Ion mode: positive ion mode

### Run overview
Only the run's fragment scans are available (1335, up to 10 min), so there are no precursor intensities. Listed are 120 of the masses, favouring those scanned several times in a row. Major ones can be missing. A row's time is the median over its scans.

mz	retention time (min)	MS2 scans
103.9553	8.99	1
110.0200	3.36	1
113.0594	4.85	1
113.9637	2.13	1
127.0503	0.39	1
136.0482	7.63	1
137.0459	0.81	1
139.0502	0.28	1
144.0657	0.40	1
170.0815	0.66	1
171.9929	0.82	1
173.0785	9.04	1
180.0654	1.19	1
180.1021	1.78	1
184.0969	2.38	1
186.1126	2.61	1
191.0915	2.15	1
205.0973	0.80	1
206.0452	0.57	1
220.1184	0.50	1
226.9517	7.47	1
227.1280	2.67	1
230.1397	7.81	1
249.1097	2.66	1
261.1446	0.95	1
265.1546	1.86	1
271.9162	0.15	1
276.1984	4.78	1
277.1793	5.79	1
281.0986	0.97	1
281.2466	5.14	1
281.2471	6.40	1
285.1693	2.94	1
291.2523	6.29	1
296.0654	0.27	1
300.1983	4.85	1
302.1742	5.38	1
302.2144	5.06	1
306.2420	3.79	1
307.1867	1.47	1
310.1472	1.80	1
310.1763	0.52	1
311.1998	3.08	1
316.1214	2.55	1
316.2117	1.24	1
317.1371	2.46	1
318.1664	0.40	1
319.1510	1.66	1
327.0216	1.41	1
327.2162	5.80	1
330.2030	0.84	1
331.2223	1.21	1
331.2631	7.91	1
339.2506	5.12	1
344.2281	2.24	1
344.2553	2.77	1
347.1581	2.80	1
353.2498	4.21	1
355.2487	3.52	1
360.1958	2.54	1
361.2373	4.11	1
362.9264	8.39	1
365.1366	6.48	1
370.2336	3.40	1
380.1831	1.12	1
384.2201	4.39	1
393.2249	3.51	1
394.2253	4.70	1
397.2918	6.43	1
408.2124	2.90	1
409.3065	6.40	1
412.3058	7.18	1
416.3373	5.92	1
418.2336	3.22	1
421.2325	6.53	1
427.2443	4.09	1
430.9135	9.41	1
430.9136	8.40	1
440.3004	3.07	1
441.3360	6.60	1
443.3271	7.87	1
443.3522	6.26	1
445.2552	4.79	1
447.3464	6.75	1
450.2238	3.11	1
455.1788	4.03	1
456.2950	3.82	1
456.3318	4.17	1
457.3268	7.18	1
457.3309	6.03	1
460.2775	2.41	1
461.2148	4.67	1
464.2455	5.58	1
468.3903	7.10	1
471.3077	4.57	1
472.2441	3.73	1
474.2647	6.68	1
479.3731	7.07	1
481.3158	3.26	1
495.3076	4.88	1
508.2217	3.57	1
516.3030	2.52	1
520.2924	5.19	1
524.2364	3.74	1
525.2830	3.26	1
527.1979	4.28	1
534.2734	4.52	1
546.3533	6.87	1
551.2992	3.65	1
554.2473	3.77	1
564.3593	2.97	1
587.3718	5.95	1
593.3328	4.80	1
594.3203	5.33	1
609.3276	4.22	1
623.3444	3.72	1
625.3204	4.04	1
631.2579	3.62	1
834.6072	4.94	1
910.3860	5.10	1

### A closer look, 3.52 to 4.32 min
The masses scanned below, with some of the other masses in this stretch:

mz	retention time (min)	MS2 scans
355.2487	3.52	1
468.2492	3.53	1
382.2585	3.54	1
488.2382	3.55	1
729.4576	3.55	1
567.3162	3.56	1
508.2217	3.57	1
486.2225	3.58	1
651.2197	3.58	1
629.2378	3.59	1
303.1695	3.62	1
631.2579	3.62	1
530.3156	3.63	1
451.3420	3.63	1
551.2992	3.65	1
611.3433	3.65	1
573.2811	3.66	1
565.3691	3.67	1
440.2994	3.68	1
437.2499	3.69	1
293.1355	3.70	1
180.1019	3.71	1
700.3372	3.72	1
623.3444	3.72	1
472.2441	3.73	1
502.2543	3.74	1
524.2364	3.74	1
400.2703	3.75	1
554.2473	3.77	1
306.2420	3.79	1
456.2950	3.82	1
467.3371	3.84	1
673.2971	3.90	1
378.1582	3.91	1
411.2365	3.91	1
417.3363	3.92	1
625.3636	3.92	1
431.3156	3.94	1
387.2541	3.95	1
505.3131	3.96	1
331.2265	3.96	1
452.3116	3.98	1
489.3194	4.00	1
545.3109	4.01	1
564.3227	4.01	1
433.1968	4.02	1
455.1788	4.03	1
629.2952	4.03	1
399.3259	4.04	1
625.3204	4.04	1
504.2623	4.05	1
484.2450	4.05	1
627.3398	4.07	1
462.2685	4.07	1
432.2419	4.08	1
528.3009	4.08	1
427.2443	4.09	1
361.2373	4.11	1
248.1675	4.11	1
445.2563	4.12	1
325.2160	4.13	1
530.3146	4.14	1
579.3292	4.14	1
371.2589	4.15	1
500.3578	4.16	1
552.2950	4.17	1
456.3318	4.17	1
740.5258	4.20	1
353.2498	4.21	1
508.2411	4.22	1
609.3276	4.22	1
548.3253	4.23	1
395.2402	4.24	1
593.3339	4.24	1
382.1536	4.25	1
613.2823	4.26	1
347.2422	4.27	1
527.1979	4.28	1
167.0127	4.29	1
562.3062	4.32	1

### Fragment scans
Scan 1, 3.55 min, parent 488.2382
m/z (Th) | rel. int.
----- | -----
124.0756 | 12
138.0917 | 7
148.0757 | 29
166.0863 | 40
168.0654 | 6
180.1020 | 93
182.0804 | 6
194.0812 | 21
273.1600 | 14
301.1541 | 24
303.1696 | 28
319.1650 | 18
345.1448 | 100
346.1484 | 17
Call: Small ions: 138.0917 C8H12NO+, 124.0756 C7H10NO+. Tentative formulas, best first: C25H34N3O7+ 0.46. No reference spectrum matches.

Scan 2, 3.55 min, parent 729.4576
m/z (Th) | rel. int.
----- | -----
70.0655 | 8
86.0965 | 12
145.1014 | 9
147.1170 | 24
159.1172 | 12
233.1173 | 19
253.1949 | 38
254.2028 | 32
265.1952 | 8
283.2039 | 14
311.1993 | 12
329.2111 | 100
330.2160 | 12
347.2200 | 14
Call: Small ions: 159.1172 C12H15+, 147.1170 C11H15+, 145.1014 C11H13+, 86.0965 C5H12N+, 70.0655 C4H8N+. No confident formula. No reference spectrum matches.

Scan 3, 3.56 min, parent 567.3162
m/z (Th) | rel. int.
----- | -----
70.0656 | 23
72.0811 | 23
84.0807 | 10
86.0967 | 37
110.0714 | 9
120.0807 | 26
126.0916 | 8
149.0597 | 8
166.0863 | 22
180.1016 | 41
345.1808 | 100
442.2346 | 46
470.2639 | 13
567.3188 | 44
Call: Small ions: 126.0916 C7H12NO+, 120.0807 C8H10N+, 110.0714 C5H8N3+, 86.0967 C5H12N+, 84.0807 C5H10N+, 72.0811 C4H10N+, 70.0656 C4H8N+. No confident formula. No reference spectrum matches.

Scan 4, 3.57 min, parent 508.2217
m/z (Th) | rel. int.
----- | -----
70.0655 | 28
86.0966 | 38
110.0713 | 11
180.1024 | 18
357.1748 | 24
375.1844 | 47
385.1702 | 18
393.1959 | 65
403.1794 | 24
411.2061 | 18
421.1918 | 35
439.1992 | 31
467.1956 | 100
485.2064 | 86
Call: Small ions: 110.0713 C5H8N3+, 86.0966 C5H12N+, 70.0655 C4H8N+. No confident formula. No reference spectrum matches.

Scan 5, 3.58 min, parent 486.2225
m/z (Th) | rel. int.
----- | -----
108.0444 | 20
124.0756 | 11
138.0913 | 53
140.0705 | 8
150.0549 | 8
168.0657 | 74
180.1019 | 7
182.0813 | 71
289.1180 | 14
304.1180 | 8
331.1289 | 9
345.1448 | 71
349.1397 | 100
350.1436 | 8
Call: Small ions: 168.0657 C8H10NO3+, 138.0913 C8H12NO+, 108.0444 C6H6NO+. Tentative formulas, best first: C25H32N3O7+ 0.10. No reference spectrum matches.

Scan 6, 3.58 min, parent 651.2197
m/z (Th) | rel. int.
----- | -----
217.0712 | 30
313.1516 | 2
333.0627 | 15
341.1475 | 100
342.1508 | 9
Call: Tentative composition C36H36NaO10+. This ion alone may not settle the call.

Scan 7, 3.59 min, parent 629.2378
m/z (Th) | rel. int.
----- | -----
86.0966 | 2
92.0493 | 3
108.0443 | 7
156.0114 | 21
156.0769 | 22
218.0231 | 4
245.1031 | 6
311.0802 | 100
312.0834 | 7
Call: Tentative composition C36H37O10+. This ion alone may not settle the call. Much of the strong signal is not assigned to this ion.

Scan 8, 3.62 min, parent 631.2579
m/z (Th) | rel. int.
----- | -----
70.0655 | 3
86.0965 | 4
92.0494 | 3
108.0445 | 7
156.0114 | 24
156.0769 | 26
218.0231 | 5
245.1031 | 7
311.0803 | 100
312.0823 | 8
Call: Small ions: 156.0769 C6H10N3O2+, 108.0445 C6H6NO+. No confident formula. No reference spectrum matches.

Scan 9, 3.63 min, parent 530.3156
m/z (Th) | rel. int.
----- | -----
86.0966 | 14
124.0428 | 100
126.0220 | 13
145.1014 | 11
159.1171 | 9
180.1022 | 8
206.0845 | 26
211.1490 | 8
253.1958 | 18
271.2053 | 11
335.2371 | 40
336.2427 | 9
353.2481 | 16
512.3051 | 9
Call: Tentative formulas, best first: C27H48NO7S+ 0.78. Top candidate: [M+H]+ of C27H47NO7S. Under C27H48NO7S+: fragment formulas: 512.3051 C27H46NO6S+, 353.2481 C24H33O2+, 335.2371 C24H31O+, 271.2053 C19H27O+, 253.1958 C19H25+, 211.1490 C16H19+, 206.0845 C8H16NO3S+, 180.1022 C10H14NO2+, 159.1171 C12H15+, 145.1014 C11H13+, 126.0220 C2H8NO3S+, 124.0428 C3H10NO2S+, 86.0966 C5H12N+. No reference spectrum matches.

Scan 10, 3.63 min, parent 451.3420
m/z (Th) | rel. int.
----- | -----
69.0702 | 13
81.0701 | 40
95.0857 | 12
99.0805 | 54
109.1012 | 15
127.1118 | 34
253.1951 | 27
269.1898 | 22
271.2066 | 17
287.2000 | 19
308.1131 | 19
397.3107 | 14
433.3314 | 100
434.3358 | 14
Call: Ion C27H47O5+, likely [M+H]+ of C27H46O5; structure open.
Peak assignments:
69.0702: C5H9+
81.0701: C6H9+
95.0857: C7H11+
99.0805: C6H11O+
109.1012: C8H13+
127.1118: C8H15O+
397.3107: C27H41O2+ (3 H2O lost)
433.3314: C27H45O4+ (H2O lost)

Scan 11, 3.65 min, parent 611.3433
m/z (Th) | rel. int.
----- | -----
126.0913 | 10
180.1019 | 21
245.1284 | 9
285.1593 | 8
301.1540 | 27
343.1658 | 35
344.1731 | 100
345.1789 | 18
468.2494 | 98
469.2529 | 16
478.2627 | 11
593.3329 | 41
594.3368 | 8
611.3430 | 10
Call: Ion C33H47N4O7+, likely [M+H]+ of C33H46N4O7; structure open.
Peak assignments:
126.0913: C7H12NO+
180.1019: C10H14NO2+
245.1284: C14H17N2O2+
285.1593: C17H21N2O2+
301.1540: C17H21N2O3+
343.1658: C19H23N2O4+
344.1731: C19H24N2O4+•
468.2494: C26H34N3O5+
478.2627: C32H34N2O2+•
593.3329: C33H45N4O6+ (H2O lost)
611.3430: C33H47N4O7+ (precursor)

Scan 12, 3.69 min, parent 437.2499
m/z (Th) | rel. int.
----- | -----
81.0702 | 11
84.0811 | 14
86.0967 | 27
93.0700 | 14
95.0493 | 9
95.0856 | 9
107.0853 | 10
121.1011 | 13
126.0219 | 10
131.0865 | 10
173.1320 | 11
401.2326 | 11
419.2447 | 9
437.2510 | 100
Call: Small ions: 173.1320 C13H17+, 121.1011 C9H13+, 107.0853 C8H11+, 95.0856 C7H11+, 95.0493 C6H7O+, 93.0700 C7H9+, 86.0967 C5H12N+, 84.0811 C5H10N+, 81.0702 C6H9+. No confident formula. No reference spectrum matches.

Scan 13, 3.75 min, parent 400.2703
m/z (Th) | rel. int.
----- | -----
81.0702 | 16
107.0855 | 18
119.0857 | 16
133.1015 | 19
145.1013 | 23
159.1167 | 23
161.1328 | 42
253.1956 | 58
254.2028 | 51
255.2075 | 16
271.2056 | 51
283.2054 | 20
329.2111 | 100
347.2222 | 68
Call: Tentatively CC12CCC(O)CC1CCC1C2C(O)CC2(C)C1CCC2(O)C(O)C(=O)O or a related isomer (C21H34O6, [M+NH4]+).
Candidates for C21H34O6 [M+NH4]+, with the chance of each:
CC12CCC(O)CC1CCC1C2C(O)CC2(C)C1CCC2(O)C(O)C(=O)O (0.24)
something else (0.76)
Peak assignments:
81.0702: C6H9+
107.0855: C8H11+
119.0857: C9H11+
133.1015: C10H13+
145.1013: C11H13+
159.1167: C12H15+
161.1328: C12H17+
253.1956: C19H25+
254.2028: C19H26+•
271.2056: C19H27O+
283.2054: C20H27O+
329.2111: C21H29O3+
347.2222: C21H31O4+ (2 H2O + NH3 lost)

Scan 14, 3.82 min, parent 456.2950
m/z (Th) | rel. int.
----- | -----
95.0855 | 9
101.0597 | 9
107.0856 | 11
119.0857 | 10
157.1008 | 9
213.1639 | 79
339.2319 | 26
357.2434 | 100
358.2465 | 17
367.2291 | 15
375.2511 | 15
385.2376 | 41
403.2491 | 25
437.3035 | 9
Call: Ion C24H42NO7+, likely [M+NH4]+ of C24H38O7; structure open.
Peak assignments:
95.0855: C7H11+
101.0597: C5H9O2+
107.0856: C8H11+
119.0857: C9H11+
157.1008: C12H13+
213.1639: C16H21+
339.2319: C23H31O2+
357.2434: C23H33O3+
385.2376: C24H33O4+
403.2491: C24H35O5+ (2 H2O + NH3 lost)

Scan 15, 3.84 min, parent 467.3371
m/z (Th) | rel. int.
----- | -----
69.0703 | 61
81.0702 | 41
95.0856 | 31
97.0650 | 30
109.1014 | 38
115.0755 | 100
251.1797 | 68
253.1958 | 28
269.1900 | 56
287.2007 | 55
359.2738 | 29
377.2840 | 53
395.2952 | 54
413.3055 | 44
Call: Ion C27H47O6+, likely [M+H]+ of C27H46O6; structure open.
Candidates for C27H46O6 [M+H]+, with the chance of each:
CC(C(O)CCC(C)(O)CO)C1C(O)CC2C3CC=C4CC(O)CCC4(C)C3C(O)CC21C (in silico) (0.10)
CC(C)(O)CCC(O)C(C)(O)C1CCC2=C3CC(O)C4CC(O)C(O)CC4(C)C3CCC21C (0.07)
something else (0.83)
Peak assignments:
69.0703: C5H9+
81.0702: C6H9+
95.0856: C7H11+
97.0650: C6H9O+
109.1014: C8H13+
115.0755: C6H11O2+
251.1797: C19H23+
253.1958: C19H25+
377.2840: C27H37O+
395.2952: C27H39O2+
413.3055: C27H41O3+ (3 H2O lost)

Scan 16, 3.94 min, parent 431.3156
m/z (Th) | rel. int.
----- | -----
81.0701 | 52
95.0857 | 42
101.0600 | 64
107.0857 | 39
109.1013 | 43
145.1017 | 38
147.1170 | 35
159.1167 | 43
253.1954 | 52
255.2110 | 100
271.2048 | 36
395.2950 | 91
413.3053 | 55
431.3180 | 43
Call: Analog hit: Tigogenin | CC1CCC2(OC1)OC1CC3C4CCC5CC(O)CCC5(C)C4CCC3(C)C1C2C | [M+H-H2O]+ | delta +31.9898 | +O2. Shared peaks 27, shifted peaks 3. That gives C27H43O4+. The formula is firmer than the structure.
Peak assignments:
81.0701: C6H9+
95.0857: C7H11+
101.0600: C5H9O2+
107.0857: C8H11+
109.1013: C8H13+
145.1017: C11H13+
147.1170: C11H15+
159.1167: C12H15+
255.2110: C19H27+
413.3053: C27H41O3+ (H2O lost)
431.3180: C27H43O4+ (precursor)

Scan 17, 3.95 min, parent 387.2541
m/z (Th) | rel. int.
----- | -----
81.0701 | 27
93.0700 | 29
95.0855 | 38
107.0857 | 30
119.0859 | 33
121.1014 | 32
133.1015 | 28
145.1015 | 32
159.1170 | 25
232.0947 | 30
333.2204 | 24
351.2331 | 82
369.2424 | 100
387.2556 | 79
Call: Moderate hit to Bufalin, CC12CCC(O)CC1CCC1C2CCC2(C)C(c3ccc(=O)oc3)CCC12O; C24H34O4 as [M+H]+. The formula is firmer than the structure.
Peak assignments:
81.0701: C6H9+
93.0700: C7H9+
95.0855: C7H11+
107.0857: C8H11+
119.0859: C9H11+
121.1014: C9H13+
133.1015: C10H13+
145.1015: C11H13+
159.1170: C12H15+
351.2331: C24H31O2+ (2 H2O lost)
369.2424: C24H33O3+ (H2O lost)
387.2556: C24H35O4+ (precursor)

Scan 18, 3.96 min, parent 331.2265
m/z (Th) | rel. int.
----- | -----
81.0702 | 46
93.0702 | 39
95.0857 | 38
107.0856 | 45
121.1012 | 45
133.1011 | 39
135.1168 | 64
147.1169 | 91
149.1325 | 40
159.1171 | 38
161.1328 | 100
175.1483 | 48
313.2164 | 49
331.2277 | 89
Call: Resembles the [M+H-H2O]+ spectrum of Androsterone (CC12CCC3C(CCC4CC(O)CCC43C)C1CCC2=O, m/z 273.2213); the precursor differs by +C2H2O2. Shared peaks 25, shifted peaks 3. That gives C21H31O3+. The scaffold is a hypothesis.
Peak assignments:
81.0702: C6H9+
93.0702: C7H9+
95.0857: C7H11+
107.0856: C8H11+
121.1012: C9H13+
133.1011: C10H13+
135.1168: C10H15+
147.1169: C11H15+
149.1325: C11H17+
159.1171: C12H15+
161.1328: C12H17+
175.1483: C13H19+
313.2164: C21H29O2+ (H2O lost)
331.2277: C21H31O3+ (precursor)

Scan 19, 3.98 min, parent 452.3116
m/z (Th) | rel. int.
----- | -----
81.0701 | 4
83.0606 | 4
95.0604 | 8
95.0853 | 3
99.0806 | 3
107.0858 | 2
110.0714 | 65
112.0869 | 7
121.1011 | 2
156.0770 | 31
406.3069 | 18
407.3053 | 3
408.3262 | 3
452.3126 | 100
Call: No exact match. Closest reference: His-CA, CC(CCC(=O)NC(Cc1c[nH]cn1)C(=O)O)C1CCC2C3C(O)CC4CC(O)CCC4(C)C3CC(O)C12C ([M+H-H2O]+ 528.3432), shifted by -76.0313 (-C6H4). 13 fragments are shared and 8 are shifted. Ion formula C24H42N3O5+. Treat the relationship as a lead only.
Peak assignments:
81.0701: C6H9+
83.0606: C4H7N2+
95.0604: C5H7N2+
95.0853: C7H11+
107.0858: C8H11+
110.0714: C5H8N3+
112.0869: C5H10N3+
121.1011: C9H13+
156.0770: C6H10N3O2+
452.3126: C24H42N3O5+ (precursor)

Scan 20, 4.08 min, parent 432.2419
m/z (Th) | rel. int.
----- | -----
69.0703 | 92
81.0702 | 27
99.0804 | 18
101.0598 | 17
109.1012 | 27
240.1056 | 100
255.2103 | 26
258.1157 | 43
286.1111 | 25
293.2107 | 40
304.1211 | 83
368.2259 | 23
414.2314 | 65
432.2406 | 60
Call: Tentative composition C21H38NO6S+.
Peak assignments:
69.0703: C5H9+
81.0702: C6H9+
99.0804: C6H11O+
101.0598: C5H9O2+
109.1012: C8H13+
240.1056: C12H18NO2S+
255.2103: C19H27+
258.1157: C12H20NO3S+
286.1111: C13H20NO4S+
293.2107: C18H29O3+
304.1211: C13H22NO5S+
368.2259: C20H34NO3S+ (CH2O2 + H2O lost)
414.2314: C21H36NO5S+ (H2O lost)
432.2406: C21H38NO6S+ (precursor)

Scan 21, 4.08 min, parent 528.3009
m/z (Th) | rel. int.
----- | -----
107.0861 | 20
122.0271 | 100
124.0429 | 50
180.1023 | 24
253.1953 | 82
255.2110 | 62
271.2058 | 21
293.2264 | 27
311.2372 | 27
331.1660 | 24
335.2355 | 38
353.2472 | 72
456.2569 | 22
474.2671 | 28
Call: Ion C27H46NO7S+, likely [M+H]+ of C27H45NO7S; structure open.
Peak assignments:
107.0861: C8H11+
122.0271: C3H8NO2S+
124.0429: C3H10NO2S+
180.1023: C10H14NO2+
253.1953: C19H25+
255.2110: C19H27+
271.2058: C19H27O+
311.2372: C22H31O+
353.2472: C24H33O2+
456.2569: C27H38NO3S+
474.2671: C27H40NO4S+ (3 H2O lost)

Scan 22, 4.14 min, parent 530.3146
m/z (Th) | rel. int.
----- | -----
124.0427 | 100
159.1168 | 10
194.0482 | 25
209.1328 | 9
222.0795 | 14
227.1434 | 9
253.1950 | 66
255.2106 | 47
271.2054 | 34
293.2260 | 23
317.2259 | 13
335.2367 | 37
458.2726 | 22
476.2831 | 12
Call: Ion C27H48NO7S+, likely [M+H]+ of C27H47NO7S; structure open.
Peak assignments:
124.0427: C3H10NO2S+
159.1168: C12H15+
194.0482: C6H12NO4S+
209.1328: C16H17+
222.0795: C8H16NO4S+
227.1434: C16H19O+
253.1950: C19H25+
255.2106: C19H27+
271.2054: C19H27O+
317.2259: C24H29+
335.2367: C24H31O+
458.2726: C27H40NO3S+
476.2831: C27H42NO4S+ (3 H2O lost)

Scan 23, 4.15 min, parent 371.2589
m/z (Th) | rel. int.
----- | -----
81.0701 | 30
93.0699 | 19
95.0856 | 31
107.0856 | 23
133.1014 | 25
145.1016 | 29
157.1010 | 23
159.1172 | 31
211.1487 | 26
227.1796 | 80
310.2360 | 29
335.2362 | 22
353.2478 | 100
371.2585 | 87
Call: Level 3: related to the [M+H-2H2O]+ ion of cholic acid, CC(CCC(=O)O)C1CCC2C3C(O)CC4CC(O)CCC4(C)C3CC(O)C12C, with -H2 (-2.0157 Da). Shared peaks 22, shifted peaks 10. Ion formula C24H35O3+. Treat the relationship as a lead only.
Peak assignments:
81.0701: C6H9+
93.0699: C7H9+
95.0856: C7H11+
107.0856: C8H11+
133.1014: C10H13+
145.1016: C11H13+
157.1010: C12H13+
159.1172: C12H15+
211.1487: C16H19+
227.1796: C17H23+
335.2362: C24H31O+ (2 H2O lost)
353.2478: C24H33O2+ (H2O lost)
371.2585: C24H35O3+ (precursor)

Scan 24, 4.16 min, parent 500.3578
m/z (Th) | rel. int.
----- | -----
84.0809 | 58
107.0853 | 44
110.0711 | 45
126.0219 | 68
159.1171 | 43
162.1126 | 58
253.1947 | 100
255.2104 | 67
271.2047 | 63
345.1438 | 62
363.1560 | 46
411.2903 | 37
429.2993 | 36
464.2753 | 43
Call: Tentative composition C27H50NO7+.
Peak assignments:
84.0809: C5H10N+
107.0853: C8H11+
159.1171: C12H15+
162.1126: C7H16NO3+
253.1947: C19H25+
255.2104: C19H27+
271.2047: C19H27O+
411.2903: C27H39O3+
429.2993: C27H41O4+

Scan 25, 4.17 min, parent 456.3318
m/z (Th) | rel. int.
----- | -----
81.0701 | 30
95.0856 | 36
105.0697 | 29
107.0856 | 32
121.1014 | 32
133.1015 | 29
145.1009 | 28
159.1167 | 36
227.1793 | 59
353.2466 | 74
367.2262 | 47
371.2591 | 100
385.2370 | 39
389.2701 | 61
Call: Tentative composition C25H46NO6+.
Candidates for C25H42O6 [M+NH4]+, with the chance of each:
COC1(O)CCC2(C)C(CC(O)C3C2CC(O)C2(C)C(C(C)CCC(=O)O)CCC32)C1 (0.14)
COC1CC(O)CC2CC(O)C3C(CC(O)C4(C)C(C(C)CCC(=O)O)CCC34)C21C (0.09)
something else (0.77)
Peak assignments:
81.0701: C6H9+
95.0856: C7H11+
105.0697: C8H9+
107.0856: C8H11+
121.1014: C9H13+
133.1015: C10H13+
145.1009: C11H13+
159.1167: C12H15+
227.1793: C17H23+
353.2466: C24H33O2+
371.2591: C24H35O3+
389.2701: C24H37O4+

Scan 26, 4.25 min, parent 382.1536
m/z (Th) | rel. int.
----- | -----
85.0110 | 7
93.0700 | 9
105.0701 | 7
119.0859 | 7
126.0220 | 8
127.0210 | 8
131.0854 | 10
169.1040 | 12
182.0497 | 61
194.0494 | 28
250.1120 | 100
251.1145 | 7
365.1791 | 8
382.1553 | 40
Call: Likely CSc1nc(NCC=C(C)C)c2ncn(C3OC(CO)C(O)C3O)c2n1 (C16H23N5O4S, [M+H]+). Class: Purine nucleosides.
Candidates for C16H23N5O4S [M+H]+, with the chance of each:
CSc1nc(NCC=C(C)C)c2ncn(C3OC(CO)C(O)C3O)c2n1 (0.70)
something else (0.30)
Peak assignments:
85.0110: C4H5S+
93.0700: C7H9+
105.0701: C8H9+
119.0859: C9H11+
126.0220: C2H8NO3S+
127.0210: C6H7OS+
131.0854: C10H11+
169.1040: C10H17S+
182.0497: C6H8N5S+
194.0494: C7H8N5S+
250.1120: C11H16N5S+ (piece *n1cnc2c(NCC=C(C)C)nc(SC)nc21)
382.1553: C16H24N5O4S+ (precursor)

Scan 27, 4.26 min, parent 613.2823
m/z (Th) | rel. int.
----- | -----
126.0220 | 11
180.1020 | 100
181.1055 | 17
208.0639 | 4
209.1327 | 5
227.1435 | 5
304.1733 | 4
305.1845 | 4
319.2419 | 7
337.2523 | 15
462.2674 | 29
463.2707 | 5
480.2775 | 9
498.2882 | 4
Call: Tentatively 3-Sulfocholyltaurine, CC(CCC(=O)NCCS(=O)(=O)O)C1CCC2C3C(O)CC4CC(OS(=O)(=O)O)CCC4(C)C3CC(O)C12C or a related isomer (C26H45NO10S2, [M+NH4]+).
Candidates for C26H45NO10S2 [M+NH4]+, with the chance of each:
3-Sulfocholyltaurine, CC(CCC(=O)NCCS(=O)(=O)O)C1CCC2C3C(O)CC4CC(OS(=O)(=O)O)CCC4(C)C3CC(O)C12C (0.13)
CC(CCC(=O)NCCS(=O)(=O)O)C1CCC2C3C(OS(=O)(=O)O)CC4CC(O)CCC4(C)C3CC(O)C12C (0.06)
CC(CCC(=O)NCCS(=O)(=O)O)C1CCC2C3C(OS(=O)(=O)O)C(O)C4CC(O)CCC4(C)C3CCC12C (0.04)
something else (0.77)
Peak assignments:
126.0220: C2H8NO3S+
180.1020: C10H14NO2+
227.1435: C16H19O+

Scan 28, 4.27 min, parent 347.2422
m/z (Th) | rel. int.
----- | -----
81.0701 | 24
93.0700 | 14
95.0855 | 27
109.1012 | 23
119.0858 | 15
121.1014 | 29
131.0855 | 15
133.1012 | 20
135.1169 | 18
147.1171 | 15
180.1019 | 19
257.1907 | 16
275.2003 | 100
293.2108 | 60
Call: Ion C18H35O6+, likely [M+H]+ of C18H34O6; structure open. Class: Fatty Acyls.
Peak assignments:
81.0701: C6H9+
93.0700: C7H9+
95.0855: C7H11+
109.1012: C8H13+
119.0858: C9H11+
121.1014: C9H13+
131.0855: C10H11+
133.1012: C10H13+
135.1169: C10H15+
147.1171: C11H15+
257.1907: C18H25O+
275.2003: C18H27O2+
293.2108: C18H29O3+ (3 H2O lost)

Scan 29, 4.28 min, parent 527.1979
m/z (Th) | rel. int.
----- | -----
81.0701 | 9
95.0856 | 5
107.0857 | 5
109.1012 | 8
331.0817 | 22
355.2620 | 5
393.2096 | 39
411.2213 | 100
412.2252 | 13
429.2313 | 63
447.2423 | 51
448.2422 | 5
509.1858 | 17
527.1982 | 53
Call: Mass differences fit SO3 to 447.2423. Small ions: 109.1012 C8H13+, 107.0857 C8H11+, 81.0701 C6H9+. Tentative formulas, best first: C25H36ClN2O6S+ 0.11. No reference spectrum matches.

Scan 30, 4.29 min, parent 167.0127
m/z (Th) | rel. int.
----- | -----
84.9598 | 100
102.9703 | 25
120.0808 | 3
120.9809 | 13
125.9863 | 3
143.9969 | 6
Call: Likely inorganic or metal-containing ion.

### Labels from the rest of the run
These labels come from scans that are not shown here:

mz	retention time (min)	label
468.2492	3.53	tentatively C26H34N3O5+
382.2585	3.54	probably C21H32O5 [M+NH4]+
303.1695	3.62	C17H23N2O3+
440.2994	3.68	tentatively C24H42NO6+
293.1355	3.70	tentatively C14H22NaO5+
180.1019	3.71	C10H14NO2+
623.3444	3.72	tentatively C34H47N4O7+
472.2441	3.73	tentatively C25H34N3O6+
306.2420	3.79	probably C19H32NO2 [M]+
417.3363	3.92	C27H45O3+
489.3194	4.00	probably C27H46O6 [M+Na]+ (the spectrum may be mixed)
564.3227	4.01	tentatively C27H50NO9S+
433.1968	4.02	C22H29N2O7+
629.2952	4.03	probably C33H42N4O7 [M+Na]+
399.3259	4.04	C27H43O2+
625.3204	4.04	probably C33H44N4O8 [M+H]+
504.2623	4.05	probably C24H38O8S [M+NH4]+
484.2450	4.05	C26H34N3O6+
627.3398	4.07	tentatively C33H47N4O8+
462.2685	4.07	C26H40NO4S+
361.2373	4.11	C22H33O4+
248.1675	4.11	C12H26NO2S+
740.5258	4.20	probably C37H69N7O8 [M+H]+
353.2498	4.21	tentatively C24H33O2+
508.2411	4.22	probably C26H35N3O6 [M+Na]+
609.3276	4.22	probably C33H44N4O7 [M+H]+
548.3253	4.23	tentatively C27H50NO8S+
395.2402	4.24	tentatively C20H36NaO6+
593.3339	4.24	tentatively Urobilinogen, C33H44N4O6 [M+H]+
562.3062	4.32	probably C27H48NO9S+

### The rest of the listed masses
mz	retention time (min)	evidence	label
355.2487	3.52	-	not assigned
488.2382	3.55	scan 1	not assigned
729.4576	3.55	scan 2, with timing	probably [2M+H]+ of the molecule that gives 382.2585 (C21H32O5)
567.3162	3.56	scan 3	not assigned
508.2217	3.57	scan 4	not assigned
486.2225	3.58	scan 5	not assigned
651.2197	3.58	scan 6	tentatively C36H36NaO10+
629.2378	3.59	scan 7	tentatively C36H37O10+ (the spectrum may be mixed)
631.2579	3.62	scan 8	not assigned
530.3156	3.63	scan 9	not assigned
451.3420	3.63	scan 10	probably C27H46O5 [M+H]+
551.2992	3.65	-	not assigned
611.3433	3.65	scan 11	probably C33H46N4O7 [M+H]+
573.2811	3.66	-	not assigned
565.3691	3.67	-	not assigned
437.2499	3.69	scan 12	not assigned
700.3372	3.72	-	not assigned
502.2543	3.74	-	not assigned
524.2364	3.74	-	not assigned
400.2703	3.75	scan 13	tentatively CC12CCC(O)CC1CCC1C2C(O)CC2(C)C1CCC2(O)C(O)C(=O)O or an isomer, C21H34O6 [M+NH4]+
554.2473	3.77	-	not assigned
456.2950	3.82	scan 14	probably C24H38O7 [M+NH4]+
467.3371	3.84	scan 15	probably C27H46O6 [M+H]+
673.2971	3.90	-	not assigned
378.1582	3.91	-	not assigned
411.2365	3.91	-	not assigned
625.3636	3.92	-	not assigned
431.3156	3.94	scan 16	C27H43O4+
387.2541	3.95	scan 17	tentatively Bufalin or an isomer, C24H34O4 [M+H]+
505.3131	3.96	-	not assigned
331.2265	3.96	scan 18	C21H31O3+
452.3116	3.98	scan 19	C24H42N3O5+
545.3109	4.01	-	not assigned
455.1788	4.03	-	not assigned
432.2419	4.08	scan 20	tentatively C21H38NO6S+
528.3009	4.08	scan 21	probably C27H45NO7S [M+H]+
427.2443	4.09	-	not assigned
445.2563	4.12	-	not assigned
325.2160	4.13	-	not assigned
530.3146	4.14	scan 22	probably C27H47NO7S [M+H]+
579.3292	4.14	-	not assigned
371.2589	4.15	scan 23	C24H35O3+
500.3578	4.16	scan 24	tentatively C27H50NO7+
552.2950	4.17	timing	probably [M+Na]+ of the molecule that gives 530.3146 (C27H47NO7S)
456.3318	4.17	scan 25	tentatively C25H46NO6+
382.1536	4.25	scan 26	likely CSc1nc(NCC=C(C)C)c2ncn(C3OC(CO)C(O)C3O)c2n1, C16H23N5O4S [M+H]+
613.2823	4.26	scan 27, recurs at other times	tentatively 3-Sulfocholyltaurine or an isomer, C26H45NO10S2 [M+NH4]+ (perhaps background, or a peak's tail)
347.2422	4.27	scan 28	probably C18H34O6 [M+H]+
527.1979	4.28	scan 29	not assigned
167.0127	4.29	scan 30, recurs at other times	probably an inorganic or metal-containing ion (perhaps background, or a peak's tail)

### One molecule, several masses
- At 3.54 min, 2 masses probably come from one molecule, C21H32O5: 382.2585 [M+NH4]+ and 729.4576 [2M+H]+.
- At 4.14 min, 2 masses probably come from one molecule, C27H47NO7S: 530.3146 [M+H]+ and 552.2950 [M+Na]+.